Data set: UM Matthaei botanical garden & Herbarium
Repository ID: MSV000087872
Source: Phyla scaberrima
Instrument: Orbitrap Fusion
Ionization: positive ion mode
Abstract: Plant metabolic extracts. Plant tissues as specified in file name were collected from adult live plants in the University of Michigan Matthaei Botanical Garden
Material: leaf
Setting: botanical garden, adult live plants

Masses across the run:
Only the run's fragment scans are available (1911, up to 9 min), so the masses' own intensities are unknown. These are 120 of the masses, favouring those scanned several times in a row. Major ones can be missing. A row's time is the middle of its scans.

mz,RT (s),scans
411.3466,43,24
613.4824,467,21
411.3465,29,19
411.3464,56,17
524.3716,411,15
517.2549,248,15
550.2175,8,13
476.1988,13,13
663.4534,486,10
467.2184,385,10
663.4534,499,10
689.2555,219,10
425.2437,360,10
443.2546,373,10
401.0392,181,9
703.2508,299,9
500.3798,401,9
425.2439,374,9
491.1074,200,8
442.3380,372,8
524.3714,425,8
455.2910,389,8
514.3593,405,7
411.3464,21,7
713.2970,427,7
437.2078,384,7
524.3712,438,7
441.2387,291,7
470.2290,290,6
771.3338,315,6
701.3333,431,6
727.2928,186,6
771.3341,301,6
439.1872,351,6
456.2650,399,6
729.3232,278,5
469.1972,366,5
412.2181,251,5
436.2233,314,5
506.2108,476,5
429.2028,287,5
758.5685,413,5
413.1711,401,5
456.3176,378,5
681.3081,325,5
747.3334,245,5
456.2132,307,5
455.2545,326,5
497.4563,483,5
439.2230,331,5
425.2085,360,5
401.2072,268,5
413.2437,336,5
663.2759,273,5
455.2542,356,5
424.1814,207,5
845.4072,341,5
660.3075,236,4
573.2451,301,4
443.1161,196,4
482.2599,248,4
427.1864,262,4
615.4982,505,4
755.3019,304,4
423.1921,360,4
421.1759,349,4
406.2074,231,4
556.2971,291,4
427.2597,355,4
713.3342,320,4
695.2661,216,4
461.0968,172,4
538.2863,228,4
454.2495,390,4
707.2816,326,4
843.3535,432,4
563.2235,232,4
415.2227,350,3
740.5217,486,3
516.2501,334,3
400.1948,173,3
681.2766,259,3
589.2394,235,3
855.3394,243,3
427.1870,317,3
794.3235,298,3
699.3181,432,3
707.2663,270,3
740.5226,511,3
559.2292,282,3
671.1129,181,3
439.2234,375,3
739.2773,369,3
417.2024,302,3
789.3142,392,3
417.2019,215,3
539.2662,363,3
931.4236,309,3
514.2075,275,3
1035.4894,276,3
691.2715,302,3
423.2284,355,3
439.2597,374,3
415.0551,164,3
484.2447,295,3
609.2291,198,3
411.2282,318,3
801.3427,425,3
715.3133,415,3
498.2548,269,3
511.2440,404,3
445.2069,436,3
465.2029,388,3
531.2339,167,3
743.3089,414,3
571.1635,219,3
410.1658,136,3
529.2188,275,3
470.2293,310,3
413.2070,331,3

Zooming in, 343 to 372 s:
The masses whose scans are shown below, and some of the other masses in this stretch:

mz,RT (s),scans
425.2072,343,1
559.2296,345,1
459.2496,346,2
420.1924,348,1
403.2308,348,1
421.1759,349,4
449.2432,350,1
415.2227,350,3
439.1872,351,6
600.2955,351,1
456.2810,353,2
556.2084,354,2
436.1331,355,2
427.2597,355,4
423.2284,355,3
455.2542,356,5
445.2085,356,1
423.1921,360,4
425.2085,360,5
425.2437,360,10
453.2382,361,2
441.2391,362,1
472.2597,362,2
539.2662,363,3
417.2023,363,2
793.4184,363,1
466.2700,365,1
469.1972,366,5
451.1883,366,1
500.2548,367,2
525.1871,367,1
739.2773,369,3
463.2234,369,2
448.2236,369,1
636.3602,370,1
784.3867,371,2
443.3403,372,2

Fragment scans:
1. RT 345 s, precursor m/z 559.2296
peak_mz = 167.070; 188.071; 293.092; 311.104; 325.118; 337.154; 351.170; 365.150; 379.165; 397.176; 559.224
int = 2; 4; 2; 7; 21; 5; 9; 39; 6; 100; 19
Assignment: C28H35N2O10+; most likely C28H34N2O10 as [M+H]+. No structure assigned. (p = 0.77).
Peak assignments:
- 559.224 C28H35N2O10+ precursor
- 397.176 C22H25N2O5+
- 379.165 C22H23N2O4+
- 365.150 C21H21N2O4+
- 351.170 C21H23N2O3+
- 337.154 C20H21N2O3+
- 325.118 C18H17N2O4+
- 311.104 C17H15N2O4+
- 188.071 C11H10NO2+

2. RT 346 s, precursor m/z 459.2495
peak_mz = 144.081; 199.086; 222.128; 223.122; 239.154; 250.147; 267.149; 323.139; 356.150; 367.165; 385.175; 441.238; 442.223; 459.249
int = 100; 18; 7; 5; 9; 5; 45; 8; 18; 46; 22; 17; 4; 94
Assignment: C25H35N2O6+; most likely C25H34N2O6 as [M+H]+. No structure assigned. (p = 0.94).
Peak assignments:
- 459.249 C25H35N2O6+ precursor
- 442.223 C25H32NO6+ (loss of NH3)
- 441.238 C25H33N2O5+ (loss of H2O)
- 356.150 C20H22NO5+
- 267.149 C17H19N2O+
- 239.154 C16H19N2+
- 223.122 C15H15N2+
- 222.128 C16H16N+
- 199.086 C12H11N2O+
- 144.081 C10H10N+

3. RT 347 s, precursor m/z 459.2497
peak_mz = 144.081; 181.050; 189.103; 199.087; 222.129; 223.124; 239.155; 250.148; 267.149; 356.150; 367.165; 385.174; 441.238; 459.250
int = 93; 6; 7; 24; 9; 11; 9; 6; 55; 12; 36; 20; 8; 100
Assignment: C25H35N2O6+; most likely C25H34N2O6 as [M+H]+. No structure assigned. (p = 0.94).
Peak assignments:
- 459.250 C25H35N2O6+ precursor
- 441.238 C25H33N2O5+ (loss of H2O)
- 356.150 C20H22NO5+
- 267.149 C17H19N2O+
- 239.155 C16H19N2+
- 223.124 C15H15N2+
- 222.129 C16H16N+
- 199.087 C12H11N2O+
- 189.103 C11H13N2O+
- 181.050 C9H9O4+
- 144.081 C10H10N+

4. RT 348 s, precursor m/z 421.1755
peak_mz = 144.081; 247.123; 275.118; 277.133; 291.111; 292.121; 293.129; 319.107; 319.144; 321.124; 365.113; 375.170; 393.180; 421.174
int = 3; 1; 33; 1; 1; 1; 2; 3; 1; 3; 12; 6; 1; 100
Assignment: C24H25N2O5+; most likely C24H24N2O5 as [M+H]+. No structure assigned. (p = 0.86). Class: Camptothecins.
Peak assignments:
- 421.174 C24H25N2O5+ precursor
- 375.170 C23H23N2O3+ (loss of CH2O2)
- 365.113 C20H17N2O5+ (loss of C4H8)
- 321.124 C19H17N2O3+
- 319.107 C19H15N2O3+
- 293.129 C18H17N2O2+
- 275.118 C18H15N2O+
- 144.081 C10H10N+

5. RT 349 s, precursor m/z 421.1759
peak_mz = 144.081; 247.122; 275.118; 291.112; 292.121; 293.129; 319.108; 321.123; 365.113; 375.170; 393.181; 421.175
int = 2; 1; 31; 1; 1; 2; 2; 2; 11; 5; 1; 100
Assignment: Ion formula C24H25N2O5+; adduct and structure open. (p = 0.99).
Peak assignments:
- 421.175 C24H25N2O5+ precursor
- 375.170 C23H23N2O3+ (loss of CH2O2)
- 365.113 C20H17N2O5+ (loss of C4H8)
- 321.123 C19H17N2O3+
- 319.108 C19H15N2O3+
- 293.129 C18H17N2O2+
- 275.118 C18H15N2O+
- 144.081 C10H10N+

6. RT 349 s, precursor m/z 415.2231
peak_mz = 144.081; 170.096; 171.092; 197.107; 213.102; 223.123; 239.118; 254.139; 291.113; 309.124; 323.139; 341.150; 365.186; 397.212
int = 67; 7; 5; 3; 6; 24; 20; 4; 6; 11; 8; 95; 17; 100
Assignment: C23H31N2O5+; most likely C23H30N2O5 as [M+H]+. No structure assigned. (p = 0.99).
Peak assignments:
- 397.212 C23H29N2O4+ (loss of H2O)
- 365.186 C22H25N2O3+
- 341.150 C19H21N2O4+ (loss of C4H10O)
- 239.118 C15H15N2O+
- 223.123 C15H15N2+
- 213.102 C13H13N2O+
- 171.092 C11H11N2+
- 170.096 C12H12N+
- 144.081 C10H10N+

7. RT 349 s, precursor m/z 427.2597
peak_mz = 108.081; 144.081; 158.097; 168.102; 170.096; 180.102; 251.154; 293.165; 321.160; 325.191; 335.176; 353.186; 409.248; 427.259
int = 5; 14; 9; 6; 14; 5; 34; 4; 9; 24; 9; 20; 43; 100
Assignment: C25H35N2O4+; most likely C25H34N2O4 as [M+H]+. No structure assigned. (p = 0.99). Class: Corynanthean-type alkaloids.
Peak assignments:
- 427.259 C25H35N2O4+ precursor
- 409.248 C25H33N2O3+ (loss of H2O)
- 353.186 C21H25N2O3+ (loss of C4H10O)
- 325.191 C20H25N2O2+
- 293.165 C19H21N2O+
- 251.154 C17H19N2+
- 180.102 C10H14NO2+
- 170.096 C12H12N+
- 168.102 C9H14NO2+
- 158.097 C11H12N+
- 144.081 C10H10N+
- 108.081 C7H10N+

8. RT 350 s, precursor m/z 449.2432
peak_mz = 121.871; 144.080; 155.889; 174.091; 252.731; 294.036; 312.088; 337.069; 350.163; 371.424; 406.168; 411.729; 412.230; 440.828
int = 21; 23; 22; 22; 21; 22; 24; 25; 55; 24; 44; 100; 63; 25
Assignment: Small ions: 174.091 C11H12NO+, 144.080 C10H10N+. Formula: undetermined. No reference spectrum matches.

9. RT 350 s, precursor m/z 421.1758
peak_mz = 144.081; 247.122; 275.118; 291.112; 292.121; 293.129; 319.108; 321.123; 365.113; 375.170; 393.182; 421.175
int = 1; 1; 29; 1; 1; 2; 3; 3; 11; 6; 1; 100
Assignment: Ion formula C24H25N2O5+; adduct and structure open. (p = 0.99). Class: Camptothecins.
Peak assignments:
- 421.175 C24H25N2O5+ precursor
- 375.170 C23H23N2O3+ (loss of CH2O2)
- 365.113 C20H17N2O5+ (loss of C4H8)
- 321.123 C19H17N2O3+
- 319.108 C19H15N2O3+
- 293.129 C18H17N2O2+
- 291.112 C18H15N2O2+
- 275.118 C18H15N2O+
- 247.122 C17H15N2+

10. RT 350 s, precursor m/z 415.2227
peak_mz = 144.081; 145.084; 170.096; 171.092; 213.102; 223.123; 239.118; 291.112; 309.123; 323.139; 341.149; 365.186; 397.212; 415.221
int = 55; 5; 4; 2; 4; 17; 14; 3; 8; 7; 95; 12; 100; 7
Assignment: C23H31N2O5+; most likely C23H30N2O5 as [M+H]+. No structure assigned. (p = 0.99). Class: Indoles and derivatives.
Peak assignments:
- 415.221 C23H31N2O5+ precursor
- 397.212 C23H29N2O4+ (loss of H2O)
- 365.186 C22H25N2O3+
- 341.149 C19H21N2O4+ (loss of C4H10O)
- 239.118 C15H15N2O+
- 223.123 C15H15N2+
- 213.102 C13H13N2O+
- 144.081 C10H10N+

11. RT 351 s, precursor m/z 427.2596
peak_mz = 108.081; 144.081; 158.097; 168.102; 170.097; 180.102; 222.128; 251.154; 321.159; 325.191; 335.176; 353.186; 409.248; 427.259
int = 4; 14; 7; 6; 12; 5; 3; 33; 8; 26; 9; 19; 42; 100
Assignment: C25H35N2O4+; most likely C25H34N2O4 as [M+H]+. No structure assigned. (p = 0.99). Class: Corynanthean-type alkaloids.
Peak assignments:
- 427.259 C25H35N2O4+ precursor
- 409.248 C25H33N2O3+ (loss of H2O)
- 353.186 C21H25N2O3+ (loss of C4H10O)
- 325.191 C20H25N2O2+
- 251.154 C17H19N2+
- 222.128 C16H16N+
- 180.102 C10H14NO2+
- 170.097 C12H12N+
- 168.102 C9H14NO2+
- 158.097 C11H12N+
- 144.081 C10H10N+
- 108.081 C7H10N+

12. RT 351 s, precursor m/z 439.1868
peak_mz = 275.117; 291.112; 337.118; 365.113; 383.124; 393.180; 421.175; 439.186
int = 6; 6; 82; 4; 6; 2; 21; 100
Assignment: Tentative composition C24H27N2O6+. (p = 0.83).
Peak assignments:
- 439.186 C24H27N2O6+ precursor
- 421.175 C24H25N2O5+ (loss of H2O)
- 383.124 C20H19N2O6+ (loss of C4H8)
- 365.113 C20H17N2O5+ (loss of C4H10O)
- 337.118 C19H17N2O4+
- 291.112 C18H15N2O2+
- 275.117 C18H15N2O+

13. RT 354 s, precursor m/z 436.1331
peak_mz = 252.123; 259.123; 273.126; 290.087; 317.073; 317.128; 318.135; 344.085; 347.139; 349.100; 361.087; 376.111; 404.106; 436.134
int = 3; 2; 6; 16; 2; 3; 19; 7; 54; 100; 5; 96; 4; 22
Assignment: Precursor loses C2H4O2 to 376.111. Tentative formulas, best first: C23H22N3O4S+, score 0.26. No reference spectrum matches.

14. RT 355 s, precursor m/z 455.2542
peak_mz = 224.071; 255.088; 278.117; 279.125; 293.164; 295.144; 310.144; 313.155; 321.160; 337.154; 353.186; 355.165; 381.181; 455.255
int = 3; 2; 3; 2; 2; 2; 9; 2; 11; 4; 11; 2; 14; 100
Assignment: C26H35N2O5+; most likely C26H34N2O5 as [M+H]+. No structure assigned. (p = 0.92).
Peak assignments:
- 455.255 C26H35N2O5+ precursor
- 381.181 C22H25N2O4+ (loss of C4H10O)
- 355.165 C20H23N2O4+
- 353.186 C21H25N2O3+
- 337.154 C20H21N2O3+
- 321.160 C20H21N2O2+
- 313.155 C18H21N2O3+
- 310.144 C19H20NO3+
- 295.144 C18H19N2O2+
- 279.125 C18H17NO2+•
- 278.117 C18H16NO2+
- 224.071 C14H10NO2+

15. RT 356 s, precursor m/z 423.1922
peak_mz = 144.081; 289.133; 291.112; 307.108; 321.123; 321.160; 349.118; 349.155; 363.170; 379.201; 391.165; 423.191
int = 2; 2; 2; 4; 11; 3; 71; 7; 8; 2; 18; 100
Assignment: Tentative composition C24H27N2O5+. (p = 0.66).
Peak assignments:
- 423.191 C24H27N2O5+ precursor
- 391.165 C23H23N2O4+ (loss of CH4O)
- 363.170 C22H23N2O3+ (loss of C2H4O2)
- 349.155 C21H21N2O3+ (loss of C3H6O2)
- 349.118 C20H17N2O4+ (loss of C4H10O)
- 321.160 C20H21N2O2+
- 321.123 C19H17N2O3+
- 307.108 C18H15N2O3+

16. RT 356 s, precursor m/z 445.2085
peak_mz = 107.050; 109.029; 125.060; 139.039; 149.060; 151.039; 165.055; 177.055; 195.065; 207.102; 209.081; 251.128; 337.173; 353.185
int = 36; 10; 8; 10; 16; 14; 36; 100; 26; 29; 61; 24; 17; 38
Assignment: Ion formula C21H33O10+; adduct and structure open. (p = 1.00).
Peak assignments:
- 251.128 C14H19O4+
- 209.081 C11H13O4+
- 207.102 C12H15O3+
- 195.065 C10H11O4+
- 177.055 C10H9O3+
- 165.055 C9H9O3+
- 151.039 C8H7O3+
- 149.060 C9H9O2+
- 139.039 C7H7O3+
- 125.060 C7H9O2+
- 109.029 C6H5O2+
- 107.050 C7H7O+

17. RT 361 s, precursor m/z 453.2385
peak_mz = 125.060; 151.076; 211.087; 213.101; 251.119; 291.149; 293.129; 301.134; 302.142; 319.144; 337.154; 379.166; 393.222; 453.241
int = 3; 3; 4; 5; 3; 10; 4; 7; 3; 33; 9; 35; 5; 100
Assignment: C26H33N2O5+; most likely C26H32N2O5 as [M+H]+. No structure assigned. (p = 0.84).
Peak assignments:
- 453.241 C26H33N2O5+ precursor
- 379.166 C22H23N2O4+ (loss of C4H10O)
- 337.154 C20H21N2O3+
- 319.144 C20H19N2O2+
- 293.129 C18H17N2O2+
- 291.149 C19H19N2O+
- 251.119 C16H15N2O+
- 211.087 C13H11N2O+
- 151.076 C9H11O2+
- 125.060 C7H9O2+

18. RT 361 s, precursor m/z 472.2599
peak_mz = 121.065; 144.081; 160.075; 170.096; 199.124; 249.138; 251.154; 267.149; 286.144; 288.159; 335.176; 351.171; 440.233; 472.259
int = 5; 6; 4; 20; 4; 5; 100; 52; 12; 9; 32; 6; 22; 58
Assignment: Ion formula C29H34N3O3+; adduct and structure open. (p = 0.94).
Peak assignments:
- 472.259 C29H34N3O3+ precursor
- 440.233 C28H30N3O2+ (loss of CH4O)
- 351.171 C21H23N2O3+
- 335.176 C21H23N2O2+
- 288.159 C17H22NO3+
- 286.144 C17H20NO3+
- 267.149 C17H19N2O+
- 251.154 C17H19N2+
- 249.138 C17H17N2+
- 170.096 C12H12N+
- 144.081 C10H10N+
- 121.065 C8H9O+

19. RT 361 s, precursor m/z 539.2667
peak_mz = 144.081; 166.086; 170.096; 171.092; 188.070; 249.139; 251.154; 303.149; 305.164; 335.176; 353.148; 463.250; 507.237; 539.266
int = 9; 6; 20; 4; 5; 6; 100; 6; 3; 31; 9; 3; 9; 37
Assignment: C32H35N4O4+; most likely C32H34N4O4 as [M+H]+. No structure assigned. (p = 0.81).
Peak assignments:
- 539.266 C32H35N4O4+ precursor
- 335.176 C21H23N2O2+
- 303.149 C20H19N2O+
- 251.154 C17H19N2+
- 249.139 C17H17N2+
- 188.070 C11H10NO2+
- 170.096 C12H12N+
- 166.086 C9H12NO2+
- 144.081 C10H10N+
Structure candidates for C32H34N4O4 [M+H]+, most likely first:
- CC=C1CN2CCc3c([nH]c4ccccc34)C2CC1C(C(=O)OC)C1NC(C(=O)O)Cc2c1[nH]c1ccccc21 (in silico) (15%)
- other (85%)

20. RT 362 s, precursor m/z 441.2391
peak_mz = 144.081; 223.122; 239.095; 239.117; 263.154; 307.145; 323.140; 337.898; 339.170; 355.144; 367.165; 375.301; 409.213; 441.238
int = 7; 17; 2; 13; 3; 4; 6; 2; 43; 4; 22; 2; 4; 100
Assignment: Tentative composition C25H33N2O5+. (p = 0.51).
Peak assignments:
- 441.238 C25H33N2O5+ precursor
- 409.213 C24H29N2O4+ (loss of CH4O)
- 367.165 C21H23N2O4+ (loss of C4H10O)
- 339.170 C20H23N2O3+
- 323.140 C19H19N2O3+
- 307.145 C19H19N2O2+
- 263.154 C18H19N2+
- 223.122 C15H15N2+
- 144.081 C10H10N+

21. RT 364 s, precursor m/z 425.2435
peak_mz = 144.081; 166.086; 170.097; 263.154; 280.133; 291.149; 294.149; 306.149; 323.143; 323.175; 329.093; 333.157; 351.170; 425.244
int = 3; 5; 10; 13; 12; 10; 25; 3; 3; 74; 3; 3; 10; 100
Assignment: C25H33N2O4+; most likely C25H32N2O4 as [M+H]+. No structure assigned. (p = 0.80).
Peak assignments:
- 425.244 C25H33N2O4+ precursor
- 351.170 C21H23N2O3+ (loss of C4H10O)
- 323.175 C20H23N2O2+
- 306.149 C20H20NO2+
- 294.149 C19H20NO2+
- 291.149 C19H19N2O+
- 280.133 C18H18NO2+
- 263.154 C18H19N2+
- 170.097 C12H12N+
- 166.086 C9H12NO2+
- 144.081 C10H10N+

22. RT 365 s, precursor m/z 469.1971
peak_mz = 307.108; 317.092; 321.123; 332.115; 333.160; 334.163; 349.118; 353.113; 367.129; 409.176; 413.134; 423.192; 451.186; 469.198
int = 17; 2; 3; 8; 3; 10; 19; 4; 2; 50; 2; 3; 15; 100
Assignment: C25H29N2O7+; most likely C25H28N2O7 as [M+H]+. No structure assigned. (p = 0.89).
Peak assignments:
- 469.198 C25H29N2O7+ precursor
- 451.186 C25H27N2O6+ (loss of H2O)
- 423.192 C24H27N2O5+ (loss of CH2O2)
- 413.134 C21H21N2O7+ (loss of C4H8)
- 409.176 C23H25N2O5+ (loss of C2H4O2)
- 367.129 C20H19N2O5+
- 353.113 C19H17N2O5+
- 349.118 C20H17N2O4+
- 333.160 C21H21N2O2+
- 321.123 C19H17N2O3+
- 307.108 C18H15N2O3+

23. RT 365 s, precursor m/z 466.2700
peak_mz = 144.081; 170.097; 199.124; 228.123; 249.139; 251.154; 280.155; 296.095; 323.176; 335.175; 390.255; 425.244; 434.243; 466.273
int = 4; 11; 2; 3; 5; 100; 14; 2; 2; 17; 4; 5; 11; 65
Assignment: C27H36N3O4+; most likely C27H35N3O4 as [M+H]+. No structure assigned. (p = 0.86).
Peak assignments:
- 466.273 C27H36N3O4+ precursor
- 434.243 C26H32N3O3+ (loss of CH4O)
- 425.244 C25H33N2O4+ (loss of C2H3N)
- 335.175 C21H23N2O2+
- 280.155 C15H22NO4+
- 251.154 C17H19N2+
- 249.139 C17H17N2+
- 170.097 C12H12N+
- 144.081 C10H10N+

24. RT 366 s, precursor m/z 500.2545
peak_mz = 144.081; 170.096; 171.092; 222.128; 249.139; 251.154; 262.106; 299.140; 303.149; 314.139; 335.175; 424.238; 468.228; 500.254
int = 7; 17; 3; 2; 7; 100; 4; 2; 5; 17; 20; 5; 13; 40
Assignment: Ion formula C30H34N3O4+; adduct and structure open. (p = 0.97).
Peak assignments:
- 500.254 C30H34N3O4+ precursor
- 468.228 C29H30N3O3+ (loss of CH4O)
- 424.238 C28H30N3O+ (loss of C2H4O3)
- 335.175 C21H23N2O2+
- 314.139 C18H20NO4+
- 303.149 C20H19N2O+
- 251.154 C17H19N2+
- 249.139 C17H17N2+
- 170.096 C12H12N+
- 144.081 C10H10N+

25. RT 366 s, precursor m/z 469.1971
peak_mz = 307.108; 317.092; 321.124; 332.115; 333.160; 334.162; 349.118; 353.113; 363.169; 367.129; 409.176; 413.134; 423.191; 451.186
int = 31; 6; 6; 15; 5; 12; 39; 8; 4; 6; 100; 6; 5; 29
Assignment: Precursor loses H2O to 451.186, C2H4O2 to 409.176. Formula: undetermined. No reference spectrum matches.

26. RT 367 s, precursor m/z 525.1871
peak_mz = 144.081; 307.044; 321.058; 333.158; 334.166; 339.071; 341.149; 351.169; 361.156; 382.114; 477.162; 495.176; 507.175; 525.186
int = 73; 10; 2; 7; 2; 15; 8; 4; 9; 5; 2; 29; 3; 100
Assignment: Precursor loses CH2O to 495.176. Small ions: 144.081 C10H10N+. Formula: undetermined. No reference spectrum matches.

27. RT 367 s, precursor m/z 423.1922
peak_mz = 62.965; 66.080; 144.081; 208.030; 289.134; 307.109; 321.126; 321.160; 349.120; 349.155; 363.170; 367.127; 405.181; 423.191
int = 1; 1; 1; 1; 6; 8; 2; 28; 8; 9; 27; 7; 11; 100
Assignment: Precursor loses H2O to 405.181. Tentative formulas, best first: C24H27N2O5+, score 0.68. The first would be C24H26N2O5 as [M+H]+. Under C24H27N2O5+: peaks explained: 405.181 C24H25N2O4+, 363.170 C22H23N2O3+, 349.155 C21H21N2O3+, 321.160 C20H21N2O2+, 307.109 C18H15N2O3+, 289.134 C19H17N2O+, 144.081 C10H10N+. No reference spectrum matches.

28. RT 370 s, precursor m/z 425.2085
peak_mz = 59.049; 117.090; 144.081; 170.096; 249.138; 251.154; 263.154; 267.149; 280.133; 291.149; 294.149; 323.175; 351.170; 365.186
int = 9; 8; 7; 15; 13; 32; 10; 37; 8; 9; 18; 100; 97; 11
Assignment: Tentative composition C24H29N2O5+. A better scan would help confirm this. (p = 0.71).
Peak assignments:
- 365.186 C22H25N2O3+ (loss of C2H4O2)
- 351.170 C21H23N2O3+ (loss of C3H6O2)
- 323.175 C20H23N2O2+
- 294.149 C19H20NO2+
- 291.149 C19H19N2O+
- 280.133 C18H18NO2+
- 267.149 C17H19N2O+
- 263.154 C18H19N2+
- 251.154 C17H19N2+
- 249.138 C17H17N2+
- 170.096 C12H12N+
- 144.081 C10H10N+
- 59.049 C3H7O+

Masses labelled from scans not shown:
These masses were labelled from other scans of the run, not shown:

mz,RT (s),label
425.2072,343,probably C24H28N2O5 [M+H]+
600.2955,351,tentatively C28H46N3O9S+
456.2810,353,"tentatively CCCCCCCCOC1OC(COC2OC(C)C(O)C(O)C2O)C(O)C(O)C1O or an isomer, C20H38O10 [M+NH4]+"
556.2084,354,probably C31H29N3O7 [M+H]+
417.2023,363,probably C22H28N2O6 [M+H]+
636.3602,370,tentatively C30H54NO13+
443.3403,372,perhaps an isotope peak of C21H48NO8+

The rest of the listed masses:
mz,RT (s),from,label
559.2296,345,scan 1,probably C28H34N2O10 [M+H]+
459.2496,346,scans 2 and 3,probably C25H34N2O6 [M+H]+
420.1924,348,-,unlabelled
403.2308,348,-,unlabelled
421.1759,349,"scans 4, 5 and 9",probably C24H24N2O5 [M+H]+
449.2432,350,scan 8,unlabelled
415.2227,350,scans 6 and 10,probably C23H30N2O5 [M+H]+
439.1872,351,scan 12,tentatively C24H27N2O6+
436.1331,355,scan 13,unlabelled
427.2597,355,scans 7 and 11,probably C25H34N2O4 [M+H]+
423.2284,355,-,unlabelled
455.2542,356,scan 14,probably C26H34N2O5 [M+H]+
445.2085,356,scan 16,C21H33O10+
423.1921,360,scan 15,tentatively C24H27N2O5+
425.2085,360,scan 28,tentatively C24H29N2O5+
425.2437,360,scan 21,probably C25H32N2O4 [M+H]+
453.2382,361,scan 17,probably C26H32N2O5 [M+H]+
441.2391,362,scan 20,tentatively C25H33N2O5+
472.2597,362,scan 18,C29H34N3O3+
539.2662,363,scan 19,probably C32H34N4O4 [M+H]+
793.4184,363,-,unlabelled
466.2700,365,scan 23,probably C27H35N3O4 [M+H]+
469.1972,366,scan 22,probably C25H28N2O7 [M+H]+
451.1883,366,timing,probably [M+H-H2O]+ of the molecule that gives 469.1972 (C25H28N2O7)
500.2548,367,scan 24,C30H34N3O4+
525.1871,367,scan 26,unlabelled
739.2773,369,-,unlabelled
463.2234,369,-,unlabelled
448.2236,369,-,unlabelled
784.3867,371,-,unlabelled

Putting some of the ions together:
- At 366 s, 2 masses probably come from one molecule, C25H28N2O7: 469.1972 [M+H]+ and 451.1883 [M+H-H2O]+.